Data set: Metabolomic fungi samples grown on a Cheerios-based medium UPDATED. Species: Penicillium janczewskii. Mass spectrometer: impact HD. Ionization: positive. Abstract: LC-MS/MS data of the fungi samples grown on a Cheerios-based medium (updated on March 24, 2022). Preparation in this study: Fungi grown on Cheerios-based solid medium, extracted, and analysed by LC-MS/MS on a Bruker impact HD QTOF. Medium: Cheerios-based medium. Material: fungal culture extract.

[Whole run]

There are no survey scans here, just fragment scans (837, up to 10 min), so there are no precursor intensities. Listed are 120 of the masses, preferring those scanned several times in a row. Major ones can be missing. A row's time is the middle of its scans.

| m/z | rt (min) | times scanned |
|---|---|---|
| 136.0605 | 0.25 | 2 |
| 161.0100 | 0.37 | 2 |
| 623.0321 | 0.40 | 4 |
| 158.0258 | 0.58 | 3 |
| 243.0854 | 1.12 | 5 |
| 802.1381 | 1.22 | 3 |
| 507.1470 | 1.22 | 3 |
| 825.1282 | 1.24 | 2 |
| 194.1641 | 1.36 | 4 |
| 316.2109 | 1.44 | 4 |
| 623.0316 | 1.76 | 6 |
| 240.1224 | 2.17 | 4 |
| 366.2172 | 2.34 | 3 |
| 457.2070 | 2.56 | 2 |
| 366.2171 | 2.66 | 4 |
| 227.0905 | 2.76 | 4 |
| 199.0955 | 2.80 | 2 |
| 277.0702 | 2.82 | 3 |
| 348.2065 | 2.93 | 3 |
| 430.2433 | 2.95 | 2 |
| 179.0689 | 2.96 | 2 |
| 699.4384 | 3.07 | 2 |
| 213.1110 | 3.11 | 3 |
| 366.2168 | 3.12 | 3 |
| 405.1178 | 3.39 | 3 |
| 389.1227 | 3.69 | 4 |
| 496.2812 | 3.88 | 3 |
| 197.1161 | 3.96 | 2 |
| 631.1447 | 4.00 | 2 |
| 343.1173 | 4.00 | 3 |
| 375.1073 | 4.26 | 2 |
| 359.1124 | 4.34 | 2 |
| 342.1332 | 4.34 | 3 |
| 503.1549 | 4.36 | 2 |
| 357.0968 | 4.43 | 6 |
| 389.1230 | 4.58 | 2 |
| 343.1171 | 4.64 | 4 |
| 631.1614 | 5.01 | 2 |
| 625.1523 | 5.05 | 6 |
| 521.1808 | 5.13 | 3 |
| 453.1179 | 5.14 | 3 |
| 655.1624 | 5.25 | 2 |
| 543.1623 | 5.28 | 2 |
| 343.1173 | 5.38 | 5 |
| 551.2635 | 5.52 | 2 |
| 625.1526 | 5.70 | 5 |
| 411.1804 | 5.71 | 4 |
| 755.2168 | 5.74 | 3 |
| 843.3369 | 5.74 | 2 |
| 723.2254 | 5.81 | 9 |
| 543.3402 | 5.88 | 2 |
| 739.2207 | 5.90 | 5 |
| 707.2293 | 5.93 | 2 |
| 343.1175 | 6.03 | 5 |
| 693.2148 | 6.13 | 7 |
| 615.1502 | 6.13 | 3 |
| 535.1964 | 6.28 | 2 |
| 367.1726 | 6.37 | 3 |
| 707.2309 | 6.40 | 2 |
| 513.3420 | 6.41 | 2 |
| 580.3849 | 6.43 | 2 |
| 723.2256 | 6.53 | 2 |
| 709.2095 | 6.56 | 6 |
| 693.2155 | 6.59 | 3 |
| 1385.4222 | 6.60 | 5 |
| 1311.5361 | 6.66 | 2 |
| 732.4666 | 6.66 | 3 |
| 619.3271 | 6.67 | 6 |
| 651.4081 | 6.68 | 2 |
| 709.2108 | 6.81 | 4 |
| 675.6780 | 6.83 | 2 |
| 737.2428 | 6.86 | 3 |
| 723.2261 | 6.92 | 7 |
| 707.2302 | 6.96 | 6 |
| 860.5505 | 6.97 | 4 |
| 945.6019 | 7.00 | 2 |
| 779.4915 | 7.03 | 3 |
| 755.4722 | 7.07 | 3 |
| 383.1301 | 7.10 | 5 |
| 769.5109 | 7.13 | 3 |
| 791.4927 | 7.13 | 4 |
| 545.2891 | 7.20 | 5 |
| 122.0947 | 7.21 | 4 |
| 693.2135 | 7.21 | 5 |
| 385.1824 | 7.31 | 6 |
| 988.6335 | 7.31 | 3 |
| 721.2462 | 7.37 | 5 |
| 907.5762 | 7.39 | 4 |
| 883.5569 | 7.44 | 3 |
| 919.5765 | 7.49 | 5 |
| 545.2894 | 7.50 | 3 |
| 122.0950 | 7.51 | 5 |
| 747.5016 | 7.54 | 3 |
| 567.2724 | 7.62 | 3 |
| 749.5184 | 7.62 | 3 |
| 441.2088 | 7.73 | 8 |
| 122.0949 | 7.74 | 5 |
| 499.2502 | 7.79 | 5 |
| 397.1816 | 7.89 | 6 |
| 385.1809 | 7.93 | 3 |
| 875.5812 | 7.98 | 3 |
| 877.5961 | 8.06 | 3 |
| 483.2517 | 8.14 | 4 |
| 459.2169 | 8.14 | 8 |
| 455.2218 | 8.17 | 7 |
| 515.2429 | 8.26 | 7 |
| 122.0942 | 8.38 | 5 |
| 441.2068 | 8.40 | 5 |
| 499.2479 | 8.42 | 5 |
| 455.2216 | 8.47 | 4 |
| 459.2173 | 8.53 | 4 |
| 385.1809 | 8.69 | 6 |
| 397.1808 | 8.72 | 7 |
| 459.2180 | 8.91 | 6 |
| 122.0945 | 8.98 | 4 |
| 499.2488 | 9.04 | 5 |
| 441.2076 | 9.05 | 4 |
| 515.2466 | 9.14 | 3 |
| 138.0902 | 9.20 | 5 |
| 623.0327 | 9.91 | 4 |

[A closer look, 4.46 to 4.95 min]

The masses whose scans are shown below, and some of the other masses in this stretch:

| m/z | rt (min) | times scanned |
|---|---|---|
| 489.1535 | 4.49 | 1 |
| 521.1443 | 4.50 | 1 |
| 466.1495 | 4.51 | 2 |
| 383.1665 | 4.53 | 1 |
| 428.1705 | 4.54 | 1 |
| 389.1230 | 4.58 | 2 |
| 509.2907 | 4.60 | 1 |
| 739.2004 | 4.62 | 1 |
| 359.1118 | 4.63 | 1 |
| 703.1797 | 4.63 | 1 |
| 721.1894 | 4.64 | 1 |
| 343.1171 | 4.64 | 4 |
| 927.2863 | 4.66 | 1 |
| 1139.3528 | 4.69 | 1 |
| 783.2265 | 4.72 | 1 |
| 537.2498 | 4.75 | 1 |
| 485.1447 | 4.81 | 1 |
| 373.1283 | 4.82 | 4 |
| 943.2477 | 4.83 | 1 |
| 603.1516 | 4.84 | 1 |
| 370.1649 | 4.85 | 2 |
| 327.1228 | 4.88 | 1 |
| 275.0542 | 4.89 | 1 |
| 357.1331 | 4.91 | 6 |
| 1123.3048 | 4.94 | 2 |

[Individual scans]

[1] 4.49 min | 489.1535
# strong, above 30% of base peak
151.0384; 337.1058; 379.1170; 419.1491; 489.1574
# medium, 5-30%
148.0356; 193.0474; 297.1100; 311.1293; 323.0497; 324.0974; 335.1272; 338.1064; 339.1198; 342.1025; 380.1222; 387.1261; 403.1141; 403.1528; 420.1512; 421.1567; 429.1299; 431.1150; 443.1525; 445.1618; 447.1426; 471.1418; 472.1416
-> Tentative composition C28H25O8+. Estimated probability 0.59.
Peaks: m/z 151.0384 C8H7O3+ | m/z 297.1100 C18H17O4+ | m/z 311.1293 C19H19O4+ | m/z 324.0974 C19H16O5+• | m/z 335.1272 C21H19O4+ | m/z 337.1058 C20H17O5+ | m/z 339.1198 C20H19O5+ | m/z 379.1170 C22H19O6+ | m/z 403.1141 C24H19O6+ (C4H6O2 lost) | m/z 403.1528 C25H23O5+ (C3H2O3 lost) | m/z 419.1491 C25H23O6+ (C3H2O2 lost) | m/z 429.1299 C26H21O6+ (C2H4O2 lost) | m/z 445.1618 C27H25O6+ (CO2 lost) | m/z 447.1426 C26H23O7+ (C2H2O lost) | m/z 471.1418 C28H23O7+ (H2O lost) | m/z 489.1574 precursor

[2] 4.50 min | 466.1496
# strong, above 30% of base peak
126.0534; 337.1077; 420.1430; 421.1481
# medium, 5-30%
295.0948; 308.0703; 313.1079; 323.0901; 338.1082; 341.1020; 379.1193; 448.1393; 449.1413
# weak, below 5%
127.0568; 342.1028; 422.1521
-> Ion C25H24NO8+, likely [M+H]+ of C25H23NO8; structure open. Estimated probability 0.78.
Peaks: m/z 295.0948 C18H15O4+ | m/z 313.1079 C18H17O5+ | m/z 323.0901 C19H15O5+ | m/z 337.1077 C20H17O5+ | m/z 341.1020 C19H17O6+ | m/z 420.1430 C24H22NO6+ (CH2O2 lost) | m/z 448.1393 C25H22NO7+ (H2O lost)

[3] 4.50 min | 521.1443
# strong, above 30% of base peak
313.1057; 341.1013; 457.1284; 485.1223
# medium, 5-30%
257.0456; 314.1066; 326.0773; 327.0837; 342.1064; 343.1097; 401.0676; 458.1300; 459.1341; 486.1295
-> Tentative composition C28H25O10+. Estimated probability 0.59.
Peaks: m/z 257.0456 C14H9O5+ | m/z 313.1057 C18H17O5+ | m/z 326.0773 C18H14O6+• | m/z 327.0837 C18H15O6+ | m/z 341.1013 C19H17O6+ | m/z 401.0676 C23H13O7+ | m/z 457.1284 C27H21O7+ (CH2O2 + H2O lost) | m/z 485.1223 C28H21O8+ (2 H2O lost) | m/z 486.1295 C28H22O8+•

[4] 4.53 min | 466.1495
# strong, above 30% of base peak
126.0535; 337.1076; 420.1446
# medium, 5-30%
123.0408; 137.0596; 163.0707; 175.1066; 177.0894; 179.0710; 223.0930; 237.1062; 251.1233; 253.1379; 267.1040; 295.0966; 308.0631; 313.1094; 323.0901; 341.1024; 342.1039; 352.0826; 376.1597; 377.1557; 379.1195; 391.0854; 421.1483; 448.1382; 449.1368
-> Ion C25H24NO8+, likely [M+H]+ of C25H23NO8; structure open. Estimated probability 0.75.
Peaks: m/z 126.0535 C6H8NO2+ | m/z 137.0596 C8H9O2+ | m/z 177.0894 C11H13O2+ | m/z 179.0710 C10H11O3+ | m/z 295.0966 C18H15O4+ | m/z 323.0901 C19H15O5+ | m/z 337.1076 C20H17O5+ | m/z 341.1024 C19H17O6+ | m/z 352.0826 C19H14NO6+ | m/z 420.1446 C24H22NO6+ (CH2O2 lost) | m/z 448.1382 C25H22NO7+ (H2O lost)

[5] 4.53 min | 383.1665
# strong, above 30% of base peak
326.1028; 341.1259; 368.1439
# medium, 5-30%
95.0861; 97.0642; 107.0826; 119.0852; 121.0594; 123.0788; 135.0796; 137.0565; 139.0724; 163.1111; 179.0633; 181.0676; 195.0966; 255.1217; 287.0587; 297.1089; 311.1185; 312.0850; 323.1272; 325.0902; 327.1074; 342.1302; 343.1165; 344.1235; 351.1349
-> Small ions: 119.0852 C9H11+, 95.0861 C7H11+.

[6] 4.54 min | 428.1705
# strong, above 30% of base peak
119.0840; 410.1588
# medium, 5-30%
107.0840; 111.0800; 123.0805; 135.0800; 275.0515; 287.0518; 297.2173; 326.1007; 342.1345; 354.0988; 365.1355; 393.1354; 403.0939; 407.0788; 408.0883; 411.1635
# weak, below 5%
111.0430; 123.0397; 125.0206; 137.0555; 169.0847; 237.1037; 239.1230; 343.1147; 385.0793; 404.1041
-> Tentative composition C23H26NO7+. Estimated probability 0.87.
Peaks: m/z 111.0430 C6H7O2+ | m/z 111.0800 C7H11O+ | m/z 123.0805 C8H11O+ | m/z 135.0800 C9H11O+ | m/z 169.0847 C9H13O3+ | m/z 326.1007 C18H16NO5+ | m/z 342.1345 C19H20NO5+ (C4H6O2 lost) | m/z 343.1147 C19H19O6+ (C4H7NO lost) | m/z 354.0988 C19H16NO6+ (C4H10O lost) | m/z 365.1355 C22H21O5+ (CH5NO2 lost) | m/z 393.1354 C23H21O6+ (H2O + NH3 lost) | m/z 410.1588 C23H24NO6+ (H2O lost)

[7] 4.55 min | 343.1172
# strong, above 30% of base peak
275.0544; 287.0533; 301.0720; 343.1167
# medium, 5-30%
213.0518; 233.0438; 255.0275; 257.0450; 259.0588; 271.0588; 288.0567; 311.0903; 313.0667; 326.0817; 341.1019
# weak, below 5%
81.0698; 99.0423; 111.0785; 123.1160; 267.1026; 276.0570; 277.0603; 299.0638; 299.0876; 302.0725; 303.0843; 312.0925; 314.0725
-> Ion C19H19O6+, likely [M+H]+ of C19H18O6; structure open. Estimated probability 0.96.
Peaks: m/z 81.0698 C6H9+ | m/z 233.0438 C12H9O5+ | m/z 257.0450 C14H9O5+ (C5H10O lost) | m/z 259.0588 C14H11O5+ (C5H8O lost) | m/z 267.1026 C17H15O3+ (C2H4O3 lost) | m/z 271.0588 C15H11O5+ (C4H8O lost) | m/z 275.0544 C14H11O6+ (C5H8 lost) | m/z 287.0533 C15H11O6+ (C4H8 lost) | m/z 301.0720 C16H13O6+ (C3H6 lost) | m/z 303.0843 C16H15O6+ (C3H4 lost) | m/z 311.0903 C18H15O5+ (CH4O lost) | m/z 343.1167 precursor
Chance of each structure for C19H18O6 [M+H]+: C=CC(C)(C)c1c(O)c2c3c(c(O)c(O)c(O)c3c1O)C(=O)C=C2C 7% | isocudraniaxanthone B, C=CC(C)(C)c1c(OC)cc(O)c2c(=O)c3ccc(O)c(O)c3oc12 5% | other 88%

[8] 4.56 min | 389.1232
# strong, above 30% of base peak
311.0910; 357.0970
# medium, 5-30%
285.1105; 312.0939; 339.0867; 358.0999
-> Ion C20H21O8+, likely [M+H]+ of C20H20O8; structure open. Estimated probability 0.87.
Peaks: m/z 285.1105 C17H17O4+ | m/z 311.0910 C18H15O5+ (C2H6O3 lost) | m/z 339.0867 C19H15O6+ | m/z 357.0970 C19H17O7+ (CH4O lost)

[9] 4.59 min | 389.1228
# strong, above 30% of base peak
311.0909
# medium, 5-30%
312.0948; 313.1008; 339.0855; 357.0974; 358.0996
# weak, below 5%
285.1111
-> Ion C20H21O8+, likely [M+H]+ of C20H20O8; structure open. Estimated probability 0.87.
Peaks: m/z 285.1111 C17H17O4+ | m/z 311.0909 C18H15O5+ (C2H6O3 lost) | m/z 339.0855 C19H15O6+ | m/z 357.0974 C19H17O7+ (CH4O lost)

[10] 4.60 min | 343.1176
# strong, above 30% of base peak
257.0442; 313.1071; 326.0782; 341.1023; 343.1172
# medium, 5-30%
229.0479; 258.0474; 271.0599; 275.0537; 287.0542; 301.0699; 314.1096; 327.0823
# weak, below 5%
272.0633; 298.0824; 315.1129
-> Ion C19H19O6+, likely [M+H]+ of C19H18O6; structure open. Estimated probability 0.80.
Peaks: m/z 229.0479 C13H9O4+ | m/z 257.0442 C14H9O5+ (C5H10O lost) | m/z 271.0599 C15H11O5+ (C4H8O lost) | m/z 275.0537 C14H11O6+ (C5H8 lost) | m/z 287.0542 C15H11O6+ (C4H8 lost) | m/z 301.0699 C16H13O6+ (C3H6 lost) | m/z 313.1071 C18H17O5+ (CH2O lost) | m/z 343.1172 precursor
Chance of each structure for C19H18O6 [M+H]+: 1,4,6-Trihydroxy-5-methoxy-7-prenylxanthone, COc1c(O)c(CC=C(C)C)cc2c(=O)c3c(O)ccc(O)c3oc12 21% | COc1cc(O)c2c(=O)c3c(CC=C(C)C)cc(O)c(O)c3oc2c1 5% | 2,3,5-trimethoxy-1-prop-2-enoxyxanthen-9-one, C=CCOc1c(OC)c(OC)cc2oc3c(OC)cccc3c(=O)c12 5% | other 69%

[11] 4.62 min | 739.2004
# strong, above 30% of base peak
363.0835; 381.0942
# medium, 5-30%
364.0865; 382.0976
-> Candidate ion formulas, none certain: C33H40O17P+ 0.28.

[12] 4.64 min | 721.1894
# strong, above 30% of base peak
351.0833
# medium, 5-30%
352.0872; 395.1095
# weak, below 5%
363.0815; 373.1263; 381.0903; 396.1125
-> Candidate ion formulas, none certain: C40H33O13+ 0.16; C23H37N4O22+ 0.12.

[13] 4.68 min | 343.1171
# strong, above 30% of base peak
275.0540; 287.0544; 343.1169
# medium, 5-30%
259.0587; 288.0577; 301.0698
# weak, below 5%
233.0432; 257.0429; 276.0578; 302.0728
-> Ion C19H19O6+, likely [M+H]+ of C19H18O6; structure open. Estimated probability 0.96.
Peaks: m/z 233.0432 C12H9O5+ | m/z 257.0429 C14H9O5+ (C5H10O lost) | m/z 259.0587 C14H11O5+ (C5H8O lost) | m/z 275.0540 C14H11O6+ (C5H8 lost) | m/z 287.0544 C15H11O6+ (C4H8 lost) | m/z 301.0698 C16H13O6+ (C3H6 lost) | m/z 343.1169 precursor
Chance of each structure for C19H18O6 [M+H]+: C=CC(C)(C)c1c(O)c2c3c(c(O)cc(C)c3c1O)C(O)=C(O)C2=O 19% | 1,4,6-Trihydroxy-5-methoxy-7-prenylxanthone, COc1c(O)c(CC=C(C)C)cc2c(=O)c3c(O)ccc(O)c3oc12 7% | Umbilicaxanthone A, COc1cc(CC=C(C)C)c(O)c2c(=O)c3cc(O)cc(O)c3oc12 7% | other 67%

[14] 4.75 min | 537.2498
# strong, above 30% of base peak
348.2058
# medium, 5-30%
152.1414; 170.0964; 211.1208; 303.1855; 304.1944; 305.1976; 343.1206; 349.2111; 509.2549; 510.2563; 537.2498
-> Precursor loses CO to 509.2549. Small ions: 170.0964 C12H12N+.

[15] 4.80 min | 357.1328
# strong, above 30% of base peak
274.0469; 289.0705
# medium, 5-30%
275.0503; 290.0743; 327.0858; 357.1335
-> Ion C20H21O6+, likely [M+H]+ of C20H20O6; structure open. Estimated probability 0.94.
Peaks: m/z 274.0469 C14H10O6+• | m/z 289.0705 C15H13O6+ (C5H8 lost) | m/z 327.0858 C18H15O6+ (C2H6 lost) | m/z 357.1335 precursor

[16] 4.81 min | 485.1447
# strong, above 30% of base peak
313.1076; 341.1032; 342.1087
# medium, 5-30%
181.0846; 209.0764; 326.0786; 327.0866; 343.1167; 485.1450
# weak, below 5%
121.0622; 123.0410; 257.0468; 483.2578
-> Tentative composition C25H25O10+. Estimated probability 0.51.
Peaks: m/z 181.0846 C10H13O3+ | m/z 313.1076 C18H17O5+ | m/z 326.0786 C18H14O6+• | m/z 327.0866 C18H15O6+ | m/z 341.1032 C19H17O6+ | m/z 343.1167 C19H19O6+ | m/z 485.1450 precursor

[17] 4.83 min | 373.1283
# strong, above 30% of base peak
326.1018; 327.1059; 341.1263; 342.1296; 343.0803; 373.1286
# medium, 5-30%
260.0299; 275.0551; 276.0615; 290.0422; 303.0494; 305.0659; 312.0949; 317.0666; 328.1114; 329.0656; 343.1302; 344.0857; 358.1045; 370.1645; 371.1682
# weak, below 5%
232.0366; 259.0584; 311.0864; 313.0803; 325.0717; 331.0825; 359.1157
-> Composition C20H21O7+; not identified further. This scan alone may not settle the call.

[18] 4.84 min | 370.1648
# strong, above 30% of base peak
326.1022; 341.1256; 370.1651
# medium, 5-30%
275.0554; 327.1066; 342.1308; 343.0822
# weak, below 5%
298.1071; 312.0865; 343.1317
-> Ion C21H24NO5+, likely [M+H]+ of C21H23NO5; structure open. Estimated probability 0.72.
Peaks: m/z 298.1071 C17H16NO4+ (C4H8O lost) | m/z 312.0865 C17H14NO5+ (C4H10 lost) | m/z 326.1022 C18H16NO5+ (C3H8 lost) | m/z 341.1256 C19H19NO5+• | m/z 370.1651 precursor

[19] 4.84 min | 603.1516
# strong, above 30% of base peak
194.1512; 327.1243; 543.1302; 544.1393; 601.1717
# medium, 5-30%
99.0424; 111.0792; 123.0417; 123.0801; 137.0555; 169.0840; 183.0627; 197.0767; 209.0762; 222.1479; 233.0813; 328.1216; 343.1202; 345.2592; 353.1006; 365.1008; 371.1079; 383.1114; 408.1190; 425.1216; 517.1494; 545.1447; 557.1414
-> Precursor loses C2H4O2 to 543.1302, C3H2O3 to 517.1494.

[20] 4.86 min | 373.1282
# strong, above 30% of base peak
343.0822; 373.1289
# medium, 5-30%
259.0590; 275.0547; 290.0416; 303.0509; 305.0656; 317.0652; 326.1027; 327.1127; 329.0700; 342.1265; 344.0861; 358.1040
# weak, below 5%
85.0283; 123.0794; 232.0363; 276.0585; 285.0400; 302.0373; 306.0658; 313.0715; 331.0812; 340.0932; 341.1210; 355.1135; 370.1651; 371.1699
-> Ion C20H21O7+, likely [M+H]+ of C20H20O7; structure open. Estimated probability 0.95.
Peaks: m/z 85.0283 C4H5O2+ | m/z 123.0794 C8H11O+ | m/z 259.0590 C14H11O5+ | m/z 275.0547 C14H11O6+ (C6H10O lost) | m/z 285.0400 C15H9O6+ (C5H12O lost) | m/z 290.0416 C14H10O7+• | m/z 303.0509 C15H11O7+ (C5H10 lost) | m/z 305.0656 C15H13O7+ (C5H8 lost) | m/z 313.0715 C17H13O6+ (C3H8O lost) | m/z 317.0652 C16H13O7+ (C4H8 lost) | m/z 331.0812 C17H15O7+ (C3H6 lost) | m/z 343.0822 C18H15O7+ (C2H6 lost) | m/z 358.1040 C19H18O7+• | m/z 373.1289 precursor

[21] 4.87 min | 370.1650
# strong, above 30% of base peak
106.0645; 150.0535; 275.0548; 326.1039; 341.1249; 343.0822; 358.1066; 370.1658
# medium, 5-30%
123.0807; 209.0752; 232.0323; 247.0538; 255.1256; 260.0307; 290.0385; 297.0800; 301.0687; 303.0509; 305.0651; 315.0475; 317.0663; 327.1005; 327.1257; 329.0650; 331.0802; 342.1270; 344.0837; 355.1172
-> Tentative composition C21H24NO5+. This scan alone may not settle the call. Much of the strong signal is not assigned to this ion.

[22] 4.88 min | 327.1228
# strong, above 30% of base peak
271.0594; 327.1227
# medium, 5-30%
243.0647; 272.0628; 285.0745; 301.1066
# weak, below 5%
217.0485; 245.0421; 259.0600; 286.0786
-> Tentative composition C19H19O5+. Possibly formed in the source. Estimated probability 0.77.
Peaks: m/z 217.0485 C12H9O4+ | m/z 243.0647 C14H11O4+ (C5H8O lost) | m/z 245.0421 C13H9O5+ (C6H10 lost) | m/z 259.0600 C14H11O5+ (C5H8 lost) | m/z 271.0594 C15H11O5+ (C4H8 lost) | m/z 285.0745 C16H13O5+ (C3H6 lost) | m/z 301.1066 C17H17O5+ (C2H2 lost) | m/z 327.1227 precursor

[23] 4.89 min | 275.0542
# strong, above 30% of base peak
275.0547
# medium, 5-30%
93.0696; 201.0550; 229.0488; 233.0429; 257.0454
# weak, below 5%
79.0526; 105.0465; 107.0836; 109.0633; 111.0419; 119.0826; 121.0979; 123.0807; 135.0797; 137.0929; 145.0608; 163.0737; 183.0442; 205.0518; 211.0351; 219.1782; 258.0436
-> Composition C14H11O6+; not identified further. Possibly formed in the source.

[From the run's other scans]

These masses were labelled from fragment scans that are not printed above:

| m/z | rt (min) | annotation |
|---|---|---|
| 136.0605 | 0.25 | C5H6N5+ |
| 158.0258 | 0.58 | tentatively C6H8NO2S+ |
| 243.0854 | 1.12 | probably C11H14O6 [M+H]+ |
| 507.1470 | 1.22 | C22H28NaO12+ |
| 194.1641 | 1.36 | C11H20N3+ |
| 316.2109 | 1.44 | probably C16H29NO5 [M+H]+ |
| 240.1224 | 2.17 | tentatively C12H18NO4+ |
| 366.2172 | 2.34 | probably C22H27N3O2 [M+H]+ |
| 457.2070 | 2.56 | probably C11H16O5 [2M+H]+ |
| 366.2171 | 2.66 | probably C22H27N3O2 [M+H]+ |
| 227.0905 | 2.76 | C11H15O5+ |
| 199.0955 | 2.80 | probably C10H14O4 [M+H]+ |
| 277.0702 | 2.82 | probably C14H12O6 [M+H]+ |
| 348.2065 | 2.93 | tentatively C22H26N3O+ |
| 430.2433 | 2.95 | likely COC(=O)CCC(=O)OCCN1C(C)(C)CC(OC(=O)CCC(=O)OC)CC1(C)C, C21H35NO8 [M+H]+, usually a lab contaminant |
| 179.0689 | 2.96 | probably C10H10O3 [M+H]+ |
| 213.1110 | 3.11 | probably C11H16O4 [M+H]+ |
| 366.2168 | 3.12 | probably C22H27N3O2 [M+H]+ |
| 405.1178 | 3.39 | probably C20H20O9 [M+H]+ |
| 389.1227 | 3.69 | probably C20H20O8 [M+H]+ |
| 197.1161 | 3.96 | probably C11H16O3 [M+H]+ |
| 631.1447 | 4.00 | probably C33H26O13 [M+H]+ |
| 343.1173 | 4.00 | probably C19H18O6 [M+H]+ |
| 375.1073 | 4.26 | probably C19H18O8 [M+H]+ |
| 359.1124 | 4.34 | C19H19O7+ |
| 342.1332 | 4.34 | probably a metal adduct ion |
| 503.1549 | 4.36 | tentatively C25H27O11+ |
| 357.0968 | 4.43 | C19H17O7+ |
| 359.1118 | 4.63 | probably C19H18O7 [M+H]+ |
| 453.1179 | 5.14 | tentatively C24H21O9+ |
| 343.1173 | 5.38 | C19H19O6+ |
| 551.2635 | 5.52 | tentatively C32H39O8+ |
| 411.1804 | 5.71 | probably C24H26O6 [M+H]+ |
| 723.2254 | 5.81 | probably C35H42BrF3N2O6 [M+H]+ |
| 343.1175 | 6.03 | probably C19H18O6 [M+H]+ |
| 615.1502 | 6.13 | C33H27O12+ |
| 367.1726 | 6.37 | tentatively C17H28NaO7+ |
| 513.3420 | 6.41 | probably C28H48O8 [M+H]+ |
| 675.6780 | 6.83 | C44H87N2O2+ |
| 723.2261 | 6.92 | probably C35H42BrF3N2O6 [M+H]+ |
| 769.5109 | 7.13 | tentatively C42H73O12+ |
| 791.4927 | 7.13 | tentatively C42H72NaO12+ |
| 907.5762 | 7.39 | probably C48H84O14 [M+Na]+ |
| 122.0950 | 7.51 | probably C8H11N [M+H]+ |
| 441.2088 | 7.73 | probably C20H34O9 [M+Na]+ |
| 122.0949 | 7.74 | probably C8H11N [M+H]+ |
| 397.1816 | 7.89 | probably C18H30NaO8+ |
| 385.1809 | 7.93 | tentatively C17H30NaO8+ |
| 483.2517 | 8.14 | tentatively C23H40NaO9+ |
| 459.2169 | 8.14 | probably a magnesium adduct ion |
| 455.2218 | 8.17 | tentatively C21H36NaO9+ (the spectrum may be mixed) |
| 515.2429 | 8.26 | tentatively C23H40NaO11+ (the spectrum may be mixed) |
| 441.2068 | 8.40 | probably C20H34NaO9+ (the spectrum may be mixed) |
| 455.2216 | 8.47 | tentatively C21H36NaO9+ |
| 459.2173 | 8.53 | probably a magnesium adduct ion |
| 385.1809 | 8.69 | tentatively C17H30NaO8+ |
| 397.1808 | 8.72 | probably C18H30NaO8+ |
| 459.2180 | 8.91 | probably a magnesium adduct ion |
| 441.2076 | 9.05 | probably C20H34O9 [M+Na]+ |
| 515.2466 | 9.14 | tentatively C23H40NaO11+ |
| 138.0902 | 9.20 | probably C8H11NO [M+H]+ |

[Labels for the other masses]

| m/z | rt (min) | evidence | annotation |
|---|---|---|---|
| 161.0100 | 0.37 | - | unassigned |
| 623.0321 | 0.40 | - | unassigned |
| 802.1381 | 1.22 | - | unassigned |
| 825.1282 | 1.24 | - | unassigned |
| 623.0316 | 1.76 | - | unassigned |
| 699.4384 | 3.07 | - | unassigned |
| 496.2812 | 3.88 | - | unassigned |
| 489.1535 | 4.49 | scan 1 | tentatively C28H25O8+ |
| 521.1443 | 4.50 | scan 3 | tentatively C28H25O10+ |
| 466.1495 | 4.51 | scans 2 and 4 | probably C25H23NO8 [M+H]+ |
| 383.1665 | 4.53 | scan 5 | unassigned |
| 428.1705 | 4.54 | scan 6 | tentatively C23H26NO7+ |
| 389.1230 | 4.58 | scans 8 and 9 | probably C20H20O8 [M+H]+ |
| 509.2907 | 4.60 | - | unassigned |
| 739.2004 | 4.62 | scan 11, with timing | probably [2M+Na]+ of the molecule that gives 359.1118 (C19H18O7) |
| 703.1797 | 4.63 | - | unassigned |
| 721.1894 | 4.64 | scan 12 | unassigned |
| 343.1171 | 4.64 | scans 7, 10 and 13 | probably C19H18O6 [M+H]+ |
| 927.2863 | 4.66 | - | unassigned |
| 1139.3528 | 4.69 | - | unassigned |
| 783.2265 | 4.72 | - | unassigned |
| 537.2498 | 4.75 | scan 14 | unassigned |
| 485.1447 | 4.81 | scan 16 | tentatively C25H25O10+ |
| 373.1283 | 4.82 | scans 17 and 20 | probably C20H20O7 [M+H]+ |
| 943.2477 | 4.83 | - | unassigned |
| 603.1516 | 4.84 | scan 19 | unassigned |
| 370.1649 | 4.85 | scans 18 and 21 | probably C21H23NO5 [M+H]+ |
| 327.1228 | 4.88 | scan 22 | tentatively C19H19O5+ |
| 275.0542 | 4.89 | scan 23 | probably C14H11O6+ |
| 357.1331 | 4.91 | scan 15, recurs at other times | probably C20H20O6 [M+H]+ (perhaps background, or a peak's tail) |
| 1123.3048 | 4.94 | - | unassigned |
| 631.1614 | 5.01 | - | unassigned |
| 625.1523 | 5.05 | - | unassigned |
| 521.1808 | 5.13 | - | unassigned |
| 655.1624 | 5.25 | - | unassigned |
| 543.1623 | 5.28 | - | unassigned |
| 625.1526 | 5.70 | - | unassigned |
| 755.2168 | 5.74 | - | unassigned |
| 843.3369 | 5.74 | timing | probably [2M+Na]+ of the molecule that gives 411.1804 (C24H26O6) |
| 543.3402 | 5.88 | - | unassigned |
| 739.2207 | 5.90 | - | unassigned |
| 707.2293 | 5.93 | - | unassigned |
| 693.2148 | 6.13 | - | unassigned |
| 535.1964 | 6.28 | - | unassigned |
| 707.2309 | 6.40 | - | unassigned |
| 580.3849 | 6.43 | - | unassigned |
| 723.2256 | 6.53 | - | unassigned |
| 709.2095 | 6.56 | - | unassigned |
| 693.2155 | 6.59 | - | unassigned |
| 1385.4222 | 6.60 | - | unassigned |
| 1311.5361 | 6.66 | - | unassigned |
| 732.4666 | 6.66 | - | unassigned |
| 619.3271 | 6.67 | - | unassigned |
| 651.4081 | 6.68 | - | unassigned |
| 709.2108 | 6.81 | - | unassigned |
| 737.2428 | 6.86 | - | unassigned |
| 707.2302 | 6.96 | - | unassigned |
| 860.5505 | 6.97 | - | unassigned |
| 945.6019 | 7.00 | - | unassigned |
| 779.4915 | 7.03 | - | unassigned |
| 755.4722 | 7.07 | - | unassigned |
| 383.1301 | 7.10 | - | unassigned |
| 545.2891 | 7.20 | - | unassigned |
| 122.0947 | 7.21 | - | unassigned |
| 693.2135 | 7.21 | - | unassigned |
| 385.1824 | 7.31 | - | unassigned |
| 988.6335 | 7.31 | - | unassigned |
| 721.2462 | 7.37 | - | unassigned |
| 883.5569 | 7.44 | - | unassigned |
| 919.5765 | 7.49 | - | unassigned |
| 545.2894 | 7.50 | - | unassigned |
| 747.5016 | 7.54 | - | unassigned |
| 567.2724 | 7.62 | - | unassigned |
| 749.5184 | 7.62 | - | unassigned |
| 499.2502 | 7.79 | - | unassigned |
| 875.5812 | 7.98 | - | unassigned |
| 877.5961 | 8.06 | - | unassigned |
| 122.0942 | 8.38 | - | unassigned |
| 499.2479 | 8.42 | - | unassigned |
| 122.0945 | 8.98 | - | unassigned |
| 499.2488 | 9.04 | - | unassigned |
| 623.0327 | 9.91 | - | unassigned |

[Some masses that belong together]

- At 4.63 min, 2 masses probably come from one molecule, C19H18O7: 359.1118 [M+H]+ and 739.2004 [2M+Na]+.
- At 5.71 min, 2 masses probably come from one molecule, C24H26O6: 411.1804 [M+H]+ and 843.3369 [2M+Na]+.